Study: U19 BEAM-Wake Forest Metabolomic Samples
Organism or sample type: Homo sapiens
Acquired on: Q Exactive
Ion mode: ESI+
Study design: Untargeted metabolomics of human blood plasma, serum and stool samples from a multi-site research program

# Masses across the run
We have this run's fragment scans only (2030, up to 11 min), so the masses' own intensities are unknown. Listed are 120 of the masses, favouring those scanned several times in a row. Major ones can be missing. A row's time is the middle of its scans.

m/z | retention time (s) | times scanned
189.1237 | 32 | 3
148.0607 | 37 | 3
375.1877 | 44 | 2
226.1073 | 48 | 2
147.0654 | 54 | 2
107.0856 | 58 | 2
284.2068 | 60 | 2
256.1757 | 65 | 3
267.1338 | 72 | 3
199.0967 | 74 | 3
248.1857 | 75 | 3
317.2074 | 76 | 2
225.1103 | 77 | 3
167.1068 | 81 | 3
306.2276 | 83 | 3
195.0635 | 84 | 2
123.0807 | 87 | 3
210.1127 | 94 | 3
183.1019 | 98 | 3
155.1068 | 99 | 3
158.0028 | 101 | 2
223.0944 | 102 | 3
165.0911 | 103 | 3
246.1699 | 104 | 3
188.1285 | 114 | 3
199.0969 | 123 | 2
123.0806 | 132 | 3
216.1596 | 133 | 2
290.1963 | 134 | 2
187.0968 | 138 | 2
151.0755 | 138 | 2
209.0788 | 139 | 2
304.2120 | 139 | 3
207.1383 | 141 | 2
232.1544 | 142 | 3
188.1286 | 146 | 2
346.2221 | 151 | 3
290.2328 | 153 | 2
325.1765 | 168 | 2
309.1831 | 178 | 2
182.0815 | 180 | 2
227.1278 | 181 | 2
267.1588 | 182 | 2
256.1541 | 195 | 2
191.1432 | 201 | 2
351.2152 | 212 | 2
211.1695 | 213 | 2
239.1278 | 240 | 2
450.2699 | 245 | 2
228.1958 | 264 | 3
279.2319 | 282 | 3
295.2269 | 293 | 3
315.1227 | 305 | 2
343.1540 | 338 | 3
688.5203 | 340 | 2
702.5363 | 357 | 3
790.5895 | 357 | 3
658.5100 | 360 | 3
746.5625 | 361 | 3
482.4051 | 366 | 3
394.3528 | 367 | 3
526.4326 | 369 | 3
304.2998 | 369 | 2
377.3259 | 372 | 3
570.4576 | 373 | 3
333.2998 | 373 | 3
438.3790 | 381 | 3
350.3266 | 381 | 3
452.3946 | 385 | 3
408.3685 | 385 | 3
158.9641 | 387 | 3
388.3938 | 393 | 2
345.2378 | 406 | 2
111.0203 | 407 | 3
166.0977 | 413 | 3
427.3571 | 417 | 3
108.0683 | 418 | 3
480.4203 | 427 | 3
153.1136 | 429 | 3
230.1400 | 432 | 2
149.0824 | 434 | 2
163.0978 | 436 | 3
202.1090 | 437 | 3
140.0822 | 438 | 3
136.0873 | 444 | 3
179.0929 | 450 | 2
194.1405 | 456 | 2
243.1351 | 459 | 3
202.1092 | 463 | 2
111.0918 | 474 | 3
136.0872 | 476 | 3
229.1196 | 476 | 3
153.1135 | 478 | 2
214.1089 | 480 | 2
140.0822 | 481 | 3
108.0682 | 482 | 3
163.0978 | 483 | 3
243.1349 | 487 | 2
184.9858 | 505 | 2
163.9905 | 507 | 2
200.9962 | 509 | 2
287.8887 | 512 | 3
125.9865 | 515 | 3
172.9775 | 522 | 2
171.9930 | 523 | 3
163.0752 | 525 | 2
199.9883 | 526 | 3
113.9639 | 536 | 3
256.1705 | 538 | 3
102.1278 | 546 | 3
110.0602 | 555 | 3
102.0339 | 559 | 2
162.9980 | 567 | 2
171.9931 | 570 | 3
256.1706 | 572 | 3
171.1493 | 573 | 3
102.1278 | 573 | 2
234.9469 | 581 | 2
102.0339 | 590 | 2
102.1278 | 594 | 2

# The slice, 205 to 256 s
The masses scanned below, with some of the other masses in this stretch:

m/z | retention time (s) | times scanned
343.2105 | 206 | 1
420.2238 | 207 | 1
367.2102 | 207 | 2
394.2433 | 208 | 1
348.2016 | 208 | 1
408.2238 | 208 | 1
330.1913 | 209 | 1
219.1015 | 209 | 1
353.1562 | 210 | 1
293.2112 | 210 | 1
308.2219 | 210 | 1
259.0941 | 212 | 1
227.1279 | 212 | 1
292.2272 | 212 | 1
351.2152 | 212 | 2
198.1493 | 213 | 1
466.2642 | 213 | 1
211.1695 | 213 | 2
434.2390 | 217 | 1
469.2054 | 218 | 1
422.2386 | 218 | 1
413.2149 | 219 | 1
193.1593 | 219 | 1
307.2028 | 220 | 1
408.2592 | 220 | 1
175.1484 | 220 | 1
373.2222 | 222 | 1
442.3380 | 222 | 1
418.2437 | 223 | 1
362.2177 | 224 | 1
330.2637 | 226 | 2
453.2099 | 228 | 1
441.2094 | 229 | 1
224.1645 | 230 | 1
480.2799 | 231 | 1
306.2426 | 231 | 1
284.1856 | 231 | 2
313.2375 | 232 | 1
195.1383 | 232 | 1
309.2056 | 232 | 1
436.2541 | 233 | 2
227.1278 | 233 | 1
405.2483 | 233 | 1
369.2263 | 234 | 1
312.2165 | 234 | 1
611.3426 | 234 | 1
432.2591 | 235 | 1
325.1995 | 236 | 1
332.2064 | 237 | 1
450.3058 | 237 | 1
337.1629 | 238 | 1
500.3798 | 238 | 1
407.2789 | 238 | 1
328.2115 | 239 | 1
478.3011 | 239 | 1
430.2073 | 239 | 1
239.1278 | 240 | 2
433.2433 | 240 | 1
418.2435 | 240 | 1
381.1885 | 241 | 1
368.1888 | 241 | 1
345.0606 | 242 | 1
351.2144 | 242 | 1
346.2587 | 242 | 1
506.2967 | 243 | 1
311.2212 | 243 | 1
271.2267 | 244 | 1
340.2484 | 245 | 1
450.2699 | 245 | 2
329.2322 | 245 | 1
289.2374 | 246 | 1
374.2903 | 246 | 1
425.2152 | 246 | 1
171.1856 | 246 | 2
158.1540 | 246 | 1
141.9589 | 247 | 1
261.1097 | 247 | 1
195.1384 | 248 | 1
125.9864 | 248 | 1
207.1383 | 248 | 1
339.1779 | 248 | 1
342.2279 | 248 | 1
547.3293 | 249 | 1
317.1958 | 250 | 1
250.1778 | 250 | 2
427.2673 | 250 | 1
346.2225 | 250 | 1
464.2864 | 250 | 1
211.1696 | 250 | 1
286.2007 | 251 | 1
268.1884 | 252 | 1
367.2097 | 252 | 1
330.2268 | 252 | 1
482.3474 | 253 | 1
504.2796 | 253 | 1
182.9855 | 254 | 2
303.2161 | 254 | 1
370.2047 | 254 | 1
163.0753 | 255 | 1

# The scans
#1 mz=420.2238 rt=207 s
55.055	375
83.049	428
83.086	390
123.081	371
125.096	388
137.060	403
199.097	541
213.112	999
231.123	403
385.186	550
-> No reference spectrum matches. Candidate ion formulas, none certain: C19H34NO9+, score 0.46. Fragments with one fitting formula: 137.060 C8H9O2+, 125.096 C8H13O+, 123.081 C8H11O+, 83.086 C6H11+, 83.049 C5H7O+, 55.055 C4H7+.

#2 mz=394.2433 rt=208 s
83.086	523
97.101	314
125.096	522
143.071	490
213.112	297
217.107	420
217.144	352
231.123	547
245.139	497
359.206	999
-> Best ion formula, uncertain: C18H36NO8+. This ion alone may not settle the call.
Fragment ions: 359.206 C18H31O7+ (H2O + NH3 lost); 245.139 C12H21O5+; 231.123 C11H19O5+; 217.144 C11H21O4+; 217.107 C10H17O5+; 213.112 C11H17O4+; 143.071 C7H11O3+; 125.096 C8H13O+; 97.101 C7H13+; 83.086 C6H11+

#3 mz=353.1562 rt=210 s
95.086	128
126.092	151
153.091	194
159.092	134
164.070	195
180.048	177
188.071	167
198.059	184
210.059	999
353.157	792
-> Best ion formula, uncertain: C16H26NaO7+. This ion alone may not settle the call.

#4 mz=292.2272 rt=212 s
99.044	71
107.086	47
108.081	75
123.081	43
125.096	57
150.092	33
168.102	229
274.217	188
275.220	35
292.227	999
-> The ion is C18H30NO2+.
Fragment ions: 292.227 C18H30NO2+ precursor; 274.217 C18H28NO+ (H2O lost); 168.102 C9H14NO2+; 150.092 C9H12NO+; 125.096 C8H13O+; 123.081 C8H11O+; 108.081 C7H10N+; 107.086 C8H11+; 99.044 C5H7O2+

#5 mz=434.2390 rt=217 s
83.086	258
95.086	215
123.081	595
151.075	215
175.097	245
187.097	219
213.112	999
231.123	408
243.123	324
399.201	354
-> The ion is C20H36NO9+.
Fragment ions: 399.201 C20H31O8+ (H2O + NH3 lost); 243.123 C12H19O5+; 231.123 C11H19O5+; 213.112 C11H17O4+; 187.097 C9H15O4+; 175.097 C8H15O4+; 151.075 C9H11O2+; 123.081 C8H11O+; 95.086 C7H11+; 83.086 C6H11+

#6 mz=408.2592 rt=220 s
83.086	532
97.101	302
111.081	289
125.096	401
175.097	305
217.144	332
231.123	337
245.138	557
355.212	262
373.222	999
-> Likely formula C19H34O8 ([M+NH4]+, ion C19H38NO8+).
Fragment ions: 373.222 C19H33O7+ (H2O + NH3 lost); 355.212 C19H31O6+ (2 H2O + NH3 lost); 245.138 C12H21O5+; 231.123 C11H19O5+; 217.144 C11H21O4+; 175.097 C8H15O4+; 125.096 C8H13O+; 111.081 C7H11O+; 97.101 C7H13+; 83.086 C6H11+

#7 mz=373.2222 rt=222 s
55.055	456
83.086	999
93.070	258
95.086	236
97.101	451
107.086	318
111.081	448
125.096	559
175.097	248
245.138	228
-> Elutes with scan 6, and together they fit one molecule, C19H34O8, as [M+NH4]+ there and [M+H-H2O]+ here. So this ion is probably C19H33O7+.
Fragment ions: 245.138 C12H21O5+; 175.097 C8H15O4+; 125.096 C8H13O+; 111.081 C7H11O+; 107.086 C8H11+; 97.101 C7H13+; 95.086 C7H11+; 93.070 C7H9+; 83.086 C6H11+; 55.055 C4H7+

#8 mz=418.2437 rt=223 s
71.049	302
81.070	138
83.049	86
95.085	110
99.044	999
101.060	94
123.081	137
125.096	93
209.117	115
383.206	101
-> Likely formula C20H32O8 ([M+NH4]+, ion C20H36NO8+).
Fragment ions: 383.206 C20H31O7+ (H2O + NH3 lost); 209.117 C12H17O3+; 125.096 C8H13O+; 123.081 C8H11O+; 101.060 C5H9O2+; 99.044 C5H7O2+; 95.085 C7H11+; 83.049 C5H7O+; 81.070 C6H9+; 71.049 C4H7O+

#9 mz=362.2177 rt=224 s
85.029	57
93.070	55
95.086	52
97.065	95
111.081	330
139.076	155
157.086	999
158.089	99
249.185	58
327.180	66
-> Likely formula C17H28O7 ([M+NH4]+, ion C17H32NO7+).
Possible structures for C17H28O7 [M+NH4]+ (probability): Monic acid A, CC(=CC(=O)O)CC1OCC(CC2OC2C(C)C(C)O)C(O)C1O (28%); other (72%)
Fragment ions: 327.180 C17H27O6+ (H2O + NH3 lost); 249.185 C16H25O2+; 157.086 C8H13O3+; 139.076 C8H11O2+; 111.081 C7H11O+; 97.065 C6H9O+; 95.086 C7H11+; 93.070 C7H9+; 85.029 C4H5O2+

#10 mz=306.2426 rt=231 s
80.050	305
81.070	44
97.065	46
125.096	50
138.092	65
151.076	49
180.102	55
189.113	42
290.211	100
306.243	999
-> Best ion formula, uncertain: C19H32NO2+.
Fragment ions: 306.243 C19H32NO2+ precursor; 290.211 C18H28NO2+ (CH4 lost); 180.102 C10H14NO2+; 151.076 C9H11O2+; 138.092 C8H12NO+; 125.096 C8H13O+; 97.065 C6H9O+; 81.070 C6H9+; 80.050 C5H6N+

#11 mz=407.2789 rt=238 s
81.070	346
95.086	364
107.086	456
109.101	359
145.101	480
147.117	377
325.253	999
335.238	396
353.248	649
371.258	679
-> Likely formula C24H38O5 ([M+H]+, ion C24H39O5+). Likely class: Steroids and steroid derivatives.
Fragment ions: 371.258 C24H35O3+ (2 H2O lost); 353.248 C24H33O2+ (3 H2O lost); 335.238 C24H31O+; 325.253 C23H33O+; 147.117 C11H15+; 145.101 C11H13+; 109.101 C8H13+; 107.086 C8H11+; 95.086 C7H11+; 81.070 C6H9+

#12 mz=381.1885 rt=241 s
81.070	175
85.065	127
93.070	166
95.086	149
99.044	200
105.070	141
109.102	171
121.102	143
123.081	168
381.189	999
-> Best ion formula, uncertain: C18H30NaO7+. This ion alone may not settle the call.
Fragment ions: 381.189 C18H30NaO7+ precursor; 123.081 C8H11O+; 121.102 C9H13+; 109.102 C8H13+; 105.070 C8H9+; 99.044 C5H7O2+; 95.086 C7H11+; 93.070 C7H9+; 85.065 C5H9O+; 81.070 C6H9+

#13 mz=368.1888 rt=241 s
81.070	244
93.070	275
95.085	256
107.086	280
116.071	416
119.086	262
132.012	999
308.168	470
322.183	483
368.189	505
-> Likely formula C19H29NO4S ([M+H]+, ion C19H30NO4S+).
Fragment ions: 368.189 C19H30NO4S+ precursor; 322.183 C18H28NO2S+ (CH2O2 lost); 308.168 C17H26NO2S+ (C2H4O2 lost); 132.012 C4H6NO2S+; 119.086 C9H11+; 116.071 C5H10NO2+; 107.086 C8H11+; 95.085 C7H11+; 93.070 C7H9+; 81.070 C6H9+

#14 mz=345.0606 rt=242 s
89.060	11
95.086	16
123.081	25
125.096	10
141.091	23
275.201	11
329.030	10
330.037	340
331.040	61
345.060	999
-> The ion is C17H13O8+.
Fragment ions: 345.060 C17H13O8+ precursor; 330.037 C16H10O8+•

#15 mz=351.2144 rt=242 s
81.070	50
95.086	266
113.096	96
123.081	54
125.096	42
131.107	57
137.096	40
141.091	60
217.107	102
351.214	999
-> Likely formula C18H32O5 ([M+Na]+, ion C18H32NaO5+). This ion alone may not settle the call.
Fragment ions: 351.214 C18H32NaO5+ precursor; 217.107 C10H17O5+; 141.091 C8H13O2+; 137.096 C9H13O+; 131.107 C7H15O2+; 125.096 C8H13O+; 123.081 C8H11O+; 113.096 C7H13O+; 95.086 C7H11+; 81.070 C6H9+

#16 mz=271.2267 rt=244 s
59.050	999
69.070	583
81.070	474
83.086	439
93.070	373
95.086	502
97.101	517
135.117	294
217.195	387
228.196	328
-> Level 3: related to the [M+H]+ ion of Nephrosteranic acid, CCCCCCCCCCCC1OC(=O)C(C)C1C(=O)O, with -CO (-27.9949 Da). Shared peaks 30, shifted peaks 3. So [M+H]+ of C16H30O3. The link is tentative.
Fragment ions: 217.195 C16H25+ (3 H2O lost); 135.117 C10H15+; 97.101 C7H13+; 95.086 C7H11+; 93.070 C7H9+; 83.086 C6H11+; 81.070 C6H9+; 69.070 C5H9+

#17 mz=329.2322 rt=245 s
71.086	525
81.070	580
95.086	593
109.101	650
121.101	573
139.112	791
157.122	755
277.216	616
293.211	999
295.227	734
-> Comes out with scan 15, and the two masses fit one molecule, C18H32O5, as [M+Na]+ there and [M+H]+ here. That would make the ion C18H33O5+.
Fragment ions: 293.211 C18H29O3+ (2 H2O lost); 157.122 C9H17O2+; 139.112 C9H15O+; 121.101 C9H13+; 109.101 C8H13+; 95.086 C7H11+; 81.070 C6H9+; 71.086 C5H11+

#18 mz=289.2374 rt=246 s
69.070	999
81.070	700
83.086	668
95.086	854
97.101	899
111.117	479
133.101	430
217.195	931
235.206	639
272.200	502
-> Likely formula C16H32O4 ([M+H]+, ion C16H33O4+). Likely class: Fatty Acyls.
Possible structures for C16H32O4 [M+H]+ (probability): 10,16-dihydroxyhexadecanoic acid, O=C(O)CCCCCCCCC(O)CCCCCCO (13%); 9,16-dihydroxy-palmitic acid, O=C(O)CCCCCCCC(O)CCCCCCCO (5%); 11,16-dihydroxyhexadecanoic acid, O=C(O)CCCCCCCCCC(O)CCCCCO (3%); other (79%)
Fragment ions: 235.206 C16H27O+ (3 H2O lost); 217.195 C16H25+; 133.101 C10H13+; 111.117 C8H15+; 97.101 C7H13+; 95.086 C7H11+; 83.086 C6H11+; 81.070 C6H9+; 69.070 C5H9+

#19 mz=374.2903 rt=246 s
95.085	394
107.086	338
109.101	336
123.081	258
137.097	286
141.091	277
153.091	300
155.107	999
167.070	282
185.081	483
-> Best ion formula, uncertain: C20H40NO5+.
Fragment ions: 185.081 C9H13O4+; 167.070 C9H11O3+; 155.107 C9H15O2+; 153.091 C9H13O2+; 141.091 C8H13O2+; 137.097 C9H13O+; 123.081 C8H11O+; 109.101 C8H13+; 107.086 C8H11+; 95.085 C7H11+

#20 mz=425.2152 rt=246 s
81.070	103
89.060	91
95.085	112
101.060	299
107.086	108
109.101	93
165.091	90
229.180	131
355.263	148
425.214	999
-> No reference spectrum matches. No confident formula. Fragments with one fitting formula: 165.091 C10H13O2+, 109.101 C8H13+, 107.086 C8H11+, 101.060 C5H9O2+, 95.085 C7H11+, 89.060 C4H9O2+, 81.070 C6H9+. Often a marker: 89.060 (polyethylene glycol unit); isomers are possible.

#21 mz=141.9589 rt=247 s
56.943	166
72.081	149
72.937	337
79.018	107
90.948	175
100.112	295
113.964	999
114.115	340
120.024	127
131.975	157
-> Likely inorganic or metal-containing ion.

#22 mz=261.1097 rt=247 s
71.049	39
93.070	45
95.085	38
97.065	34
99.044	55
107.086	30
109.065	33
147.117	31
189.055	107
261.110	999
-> Likely formula C13H18O4 ([M+Na]+, ion C13H18NaO4+). Likely class: Benzene and substituted derivatives. This ion alone may not settle the call.
Fragment ions: 261.110 C13H18NaO4+ precursor; 147.117 C11H15+; 109.065 C7H9O+; 107.086 C8H11+; 99.044 C5H7O2+; 97.065 C6H9O+; 95.085 C7H11+; 93.070 C7H9+; 71.049 C4H7O+

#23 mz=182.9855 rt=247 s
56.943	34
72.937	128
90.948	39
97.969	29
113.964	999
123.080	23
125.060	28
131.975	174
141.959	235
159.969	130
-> Likely inorganic or metal-containing ion.

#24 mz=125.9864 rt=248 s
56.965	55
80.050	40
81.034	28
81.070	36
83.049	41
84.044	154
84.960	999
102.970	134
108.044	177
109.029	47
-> Likely calcium adduct ion: CaC3H4NO2+.

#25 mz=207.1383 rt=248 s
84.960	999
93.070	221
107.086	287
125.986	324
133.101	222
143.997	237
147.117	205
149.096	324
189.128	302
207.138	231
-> The ion is C13H19O2+.
Fragment ions: 207.138 C13H19O2+ precursor; 189.128 C13H17O+ (H2O lost); 149.096 C10H13O+ (C3H6O lost); 147.117 C11H15+ (C2H4O2 lost); 133.101 C10H13+ (C3H6O2 lost); 107.086 C8H11+; 93.070 C7H9+

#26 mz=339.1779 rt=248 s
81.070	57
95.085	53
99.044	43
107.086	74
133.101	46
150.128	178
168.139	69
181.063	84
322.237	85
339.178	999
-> Likely formula C16H28O6 ([M+Na]+, ion C16H28NaO6+). This ion alone may not settle the call.
Fragment ions: 339.178 C16H28NaO6+ precursor; 133.101 C10H13+; 107.086 C8H11+; 99.044 C5H7O2+; 95.085 C7H11+; 81.070 C6H9+

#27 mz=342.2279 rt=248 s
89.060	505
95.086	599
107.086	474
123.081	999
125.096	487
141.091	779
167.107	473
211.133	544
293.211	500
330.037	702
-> Likely formula C18H28O5 ([M+NH4]+, ion C18H32NO5+). This scan alone may not settle the call.
Fragment ions: 211.133 C12H19O3+; 167.107 C10H15O2+; 141.091 C8H13O2+; 125.096 C8H13O+; 123.081 C8H11O+; 107.086 C8H11+; 95.086 C7H11+

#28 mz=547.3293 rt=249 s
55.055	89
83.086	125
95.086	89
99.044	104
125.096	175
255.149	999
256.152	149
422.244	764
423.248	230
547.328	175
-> Likely formula C32H42N4O4 ([M+H]+, ion C32H43N4O4+). This scan alone may not settle the call.
Fragment ions: 547.328 C32H43N4O4+ precursor; 422.244 C25H32N3O3+; 255.149 C16H19N2O+; 125.096 C8H13O+; 99.044 C5H7O2+; 95.086 C7H11+; 83.086 C6H11+; 55.055 C4H7+

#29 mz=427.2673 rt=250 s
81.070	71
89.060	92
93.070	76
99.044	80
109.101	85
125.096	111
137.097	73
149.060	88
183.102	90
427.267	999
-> Likely formula C21H40O7 ([M+Na]+, ion C21H40NaO7+). This ion alone may not settle the call.
Fragment ions: 427.267 C21H40NaO7+ precursor; 183.102 C10H15O3+; 149.060 C9H9O2+; 137.097 C9H13O+; 125.096 C8H13O+; 109.101 C8H13+; 99.044 C5H7O2+; 93.070 C7H9+; 89.060 C4H9O2+; 81.070 C6H9+

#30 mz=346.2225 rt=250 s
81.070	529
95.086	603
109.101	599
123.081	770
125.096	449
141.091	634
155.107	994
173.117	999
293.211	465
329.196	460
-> Likely formula C17H28O6 ([M+NH4]+, ion C17H32NO6+).
Fragment ions: 329.196 C17H29O6+ (NH3 lost); 173.117 C9H17O3+; 155.107 C9H15O2+; 141.091 C8H13O2+; 125.096 C8H13O+; 123.081 C8H11O+; 109.101 C8H13+; 95.086 C7H11+; 81.070 C6H9+

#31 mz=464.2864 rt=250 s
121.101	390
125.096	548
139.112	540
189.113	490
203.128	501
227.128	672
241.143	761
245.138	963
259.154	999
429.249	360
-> Best ion formula, uncertain: C22H42NO9+.
Fragment ions: 429.249 C22H37O8+ (H2O + NH3 lost); 259.154 C13H23O5+; 245.138 C12H21O5+; 241.143 C13H21O4+; 227.128 C12H19O4+; 203.128 C10H19O4+; 189.113 C9H17O4+; 139.112 C9H15O+; 125.096 C8H13O+; 121.101 C9H13+

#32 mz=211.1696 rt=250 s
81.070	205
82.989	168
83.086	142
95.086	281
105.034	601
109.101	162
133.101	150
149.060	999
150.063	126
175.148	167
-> Likely formula C13H22O2 ([M+H]+, ion C13H23O2+).

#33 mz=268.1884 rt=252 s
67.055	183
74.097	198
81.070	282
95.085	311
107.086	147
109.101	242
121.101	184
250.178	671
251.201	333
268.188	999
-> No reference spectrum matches. No confident formula. Neutral losses: H2O to 250.178. Fragments with one fitting formula: 74.097 C4H12N+, 67.055 C5H7+.

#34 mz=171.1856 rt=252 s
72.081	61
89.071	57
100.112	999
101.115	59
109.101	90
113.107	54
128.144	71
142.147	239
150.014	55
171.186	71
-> Likely formula C10H22N2 ([M+H]+, ion C10H23N2+).
Possible structures for C10H22N2 [M+H]+ (probability): N,N,N',N'-tetraethylethene-1,2-diamine, CCN(C=CN(CC)CC)CC (17%); other (83%)
Fragment ions: 171.186 C10H23N2+ precursor; 128.144 C8H18N+ (C2H5N lost); 113.107 C6H13N2+ (C4H10 lost); 100.112 C6H14N+ (C4H9N lost); 72.081 C4H10N+ (C6H13N lost)

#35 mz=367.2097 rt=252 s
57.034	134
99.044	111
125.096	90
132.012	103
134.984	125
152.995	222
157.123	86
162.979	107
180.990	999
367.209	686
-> Best ion formula, uncertain: C18H32NaO6+. This ion alone may not settle the call.

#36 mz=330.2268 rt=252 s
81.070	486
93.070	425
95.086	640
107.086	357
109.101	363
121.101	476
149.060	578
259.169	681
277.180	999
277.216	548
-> Likely formula C17H28O5 ([M+NH4]+, ion C17H32NO5+).
Fragment ions: 277.180 C17H25O3+ (2 H2O + NH3 lost); 259.169 C17H23O2+; 149.060 C9H9O2+; 121.101 C9H13+; 109.101 C8H13+; 107.086 C8H11+; 95.086 C7H11+; 93.070 C7H9+; 81.070 C6H9+

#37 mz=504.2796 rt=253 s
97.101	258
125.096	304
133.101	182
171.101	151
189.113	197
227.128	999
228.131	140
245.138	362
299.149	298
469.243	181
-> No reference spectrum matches. Candidate ion formulas, none certain: C24H42NO10+, score 0.50. Top candidate: [M+NH4]+ of C24H38O10. Assuming C24H42NO10+: assigned ions: 469.243 C24H37O9+, 299.149 C15H23O6+, 245.138 C12H21O5+, 227.128 C12H19O4+, 189.113 C9H17O4+, 171.101 C9H15O3+, 133.101 C10H13+, 125.096 C8H13O+, 97.101 C7H13+. Neutral losses: H2O + NH3 to 469.243.

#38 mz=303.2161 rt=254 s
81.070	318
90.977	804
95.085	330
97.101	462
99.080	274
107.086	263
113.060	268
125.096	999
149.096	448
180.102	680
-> Best ion formula, uncertain: C16H31O5+. This ion alone may not settle the call.
Fragment ions: 149.096 C10H13O+; 125.096 C8H13O+; 113.060 C6H9O2+; 107.086 C8H11+; 99.080 C6H11O+; 97.101 C7H13+; 95.085 C7H11+; 81.070 C6H9+

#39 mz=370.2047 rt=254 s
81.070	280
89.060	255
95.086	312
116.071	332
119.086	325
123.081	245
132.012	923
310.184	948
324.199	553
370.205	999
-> Likely formula C19H31NO4S ([M+H]+, ion C19H32NO4S+). Likely class: Carboxylic acids and derivatives.
Fragment ions: 370.205 C19H32NO4S+ precursor; 324.199 C18H30NO2S+ (CH2O2 lost); 310.184 C17H28NO2S+ (C2H4O2 lost); 132.012 C4H6NO2S+; 123.081 C8H11O+; 119.086 C9H11+; 116.071 C5H10NO2+; 95.086 C7H11+; 81.070 C6H9+

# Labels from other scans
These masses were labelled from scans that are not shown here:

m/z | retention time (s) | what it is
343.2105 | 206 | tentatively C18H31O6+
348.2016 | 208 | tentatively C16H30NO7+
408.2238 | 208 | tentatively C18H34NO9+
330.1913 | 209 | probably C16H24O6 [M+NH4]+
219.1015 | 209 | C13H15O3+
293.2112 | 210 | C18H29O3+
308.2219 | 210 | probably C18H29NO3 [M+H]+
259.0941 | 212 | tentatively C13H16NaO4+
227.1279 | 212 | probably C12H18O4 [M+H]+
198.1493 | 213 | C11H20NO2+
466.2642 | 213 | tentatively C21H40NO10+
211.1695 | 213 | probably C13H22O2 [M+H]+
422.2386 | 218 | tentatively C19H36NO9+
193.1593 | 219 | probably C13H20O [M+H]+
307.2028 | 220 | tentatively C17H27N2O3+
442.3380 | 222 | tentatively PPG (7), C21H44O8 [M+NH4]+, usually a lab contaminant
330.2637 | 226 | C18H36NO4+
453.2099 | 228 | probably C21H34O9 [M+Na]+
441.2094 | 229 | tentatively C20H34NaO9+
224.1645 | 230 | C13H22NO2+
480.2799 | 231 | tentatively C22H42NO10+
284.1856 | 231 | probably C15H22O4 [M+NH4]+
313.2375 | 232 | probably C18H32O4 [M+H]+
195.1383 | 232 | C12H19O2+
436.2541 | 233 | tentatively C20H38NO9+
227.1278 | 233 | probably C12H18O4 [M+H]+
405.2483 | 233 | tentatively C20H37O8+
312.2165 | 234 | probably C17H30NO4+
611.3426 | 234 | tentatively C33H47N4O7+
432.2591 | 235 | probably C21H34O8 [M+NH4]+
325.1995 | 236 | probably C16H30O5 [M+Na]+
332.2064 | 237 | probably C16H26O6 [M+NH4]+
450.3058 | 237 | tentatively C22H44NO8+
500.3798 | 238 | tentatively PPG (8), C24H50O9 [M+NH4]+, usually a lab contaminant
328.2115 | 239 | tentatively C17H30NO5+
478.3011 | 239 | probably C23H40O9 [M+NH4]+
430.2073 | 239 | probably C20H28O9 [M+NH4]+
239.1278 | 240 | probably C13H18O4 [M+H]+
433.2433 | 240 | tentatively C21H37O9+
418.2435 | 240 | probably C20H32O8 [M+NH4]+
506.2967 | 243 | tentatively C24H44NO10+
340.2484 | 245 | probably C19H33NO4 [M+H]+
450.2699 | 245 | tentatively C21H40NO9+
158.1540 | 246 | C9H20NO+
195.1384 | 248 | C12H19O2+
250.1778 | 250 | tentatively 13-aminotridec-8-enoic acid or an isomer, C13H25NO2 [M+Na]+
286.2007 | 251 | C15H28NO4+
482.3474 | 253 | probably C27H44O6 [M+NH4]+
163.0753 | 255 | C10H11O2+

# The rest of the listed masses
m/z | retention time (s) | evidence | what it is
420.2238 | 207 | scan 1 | no label
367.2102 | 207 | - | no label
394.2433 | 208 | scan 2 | tentatively C18H36NO8+
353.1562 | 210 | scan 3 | tentatively C16H26NaO7+
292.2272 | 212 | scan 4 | C18H30NO2+
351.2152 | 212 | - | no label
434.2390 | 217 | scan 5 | C20H36NO9+
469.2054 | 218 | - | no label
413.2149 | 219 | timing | probably [M+Na]+ of the molecule that gives 408.2592 (C19H34O8)
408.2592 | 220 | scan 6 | probably C19H34O8 [M+NH4]+
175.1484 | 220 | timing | probably [M+H-H2O]+ of the molecule that gives 193.1593 (C13H20O)
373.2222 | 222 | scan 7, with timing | probably [M+H-H2O]+ of the molecule that gives 408.2592 (C19H34O8)
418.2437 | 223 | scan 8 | probably C20H32O8 [M+NH4]+
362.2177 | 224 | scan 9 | probably C17H28O7 [M+NH4]+
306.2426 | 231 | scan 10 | tentatively C19H32NO2+
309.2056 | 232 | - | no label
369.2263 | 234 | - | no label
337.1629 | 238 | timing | probably [M+Na]+ of the molecule that gives 332.2064 (C16H26O6)
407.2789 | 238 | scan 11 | probably C24H38O5 [M+H]+
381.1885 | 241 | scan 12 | tentatively C18H30NaO7+
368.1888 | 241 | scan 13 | probably C19H29NO4S [M+H]+
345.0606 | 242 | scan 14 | C17H13O8+
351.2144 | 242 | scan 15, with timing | probably [M+Na]+ of the molecule that gives 329.2322 (C18H32O5)
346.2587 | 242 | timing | probably [M+NH4]+ of the molecule that gives 329.2322 (C18H32O5)
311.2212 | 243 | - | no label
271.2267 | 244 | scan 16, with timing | probably [M+H-H2O]+ of the molecule that gives 289.2374 (C16H32O4)
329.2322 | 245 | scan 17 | probably C18H32O5 [M+H]+
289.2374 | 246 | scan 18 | probably C16H32O4 [M+H]+
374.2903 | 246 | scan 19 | tentatively C20H40NO5+
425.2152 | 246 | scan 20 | no label
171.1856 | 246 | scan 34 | probably C10H22N2 [M+H]+
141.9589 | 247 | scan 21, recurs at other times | probably an inorganic or metal-containing ion (perhaps background, or a peak's tail)
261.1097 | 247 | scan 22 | probably C13H18O4 [M+Na]+
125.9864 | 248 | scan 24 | probably a calcium adduct ion
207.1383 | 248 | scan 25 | C13H19O2+
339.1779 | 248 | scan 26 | probably C16H28O6 [M+Na]+
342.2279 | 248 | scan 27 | probably C18H28O5 [M+NH4]+
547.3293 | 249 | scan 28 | probably C32H42N4O4 [M+H]+
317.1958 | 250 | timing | probably [M+H]+ of the molecule that gives 339.1779 (C16H28O6)
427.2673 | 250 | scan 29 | probably C21H40O7 [M+Na]+
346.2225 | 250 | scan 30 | probably C17H28O6 [M+NH4]+
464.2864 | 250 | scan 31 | tentatively C22H42NO9+
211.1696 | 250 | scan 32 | probably C13H22O2 [M+H]+
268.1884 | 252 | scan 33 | no label
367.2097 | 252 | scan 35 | tentatively C18H32NaO6+
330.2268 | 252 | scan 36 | probably C17H28O5 [M+NH4]+
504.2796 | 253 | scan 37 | no label
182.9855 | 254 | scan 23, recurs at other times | probably an inorganic or metal-containing ion (perhaps background, or a peak's tail)
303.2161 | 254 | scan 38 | tentatively C16H31O5+
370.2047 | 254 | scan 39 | probably C19H31NO4S [M+H]+

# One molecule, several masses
- At 219 s, 2 masses probably come from one molecule, C13H20O: 193.1593 [M+H]+ and 175.1484 [M+H-H2O]+.
- At 220 s, 3 masses probably come from one molecule, C19H34O8: 408.2592 [M+NH4]+, 413.2149 [M+Na]+ and 373.2222 [M+H-H2O]+.
- At 237 s, 2 masses probably come from one molecule, C16H26O6: 332.2064 [M+NH4]+ and 337.1629 [M+Na]+.
- At 245 s, 3 masses probably come from one molecule, C18H32O5: 329.2322 [M+H]+, 351.2144 [M+Na]+ and 346.2587 [M+NH4]+.
- At 246 s, 2 masses probably come from one molecule, C16H32O4: 289.2374 [M+H]+ and 271.2267 [M+H-H2O]+.
- At 248 s, 2 masses probably come from one molecule, C16H28O6: 339.1779 [M+Na]+ and 317.1958 [M+H]+.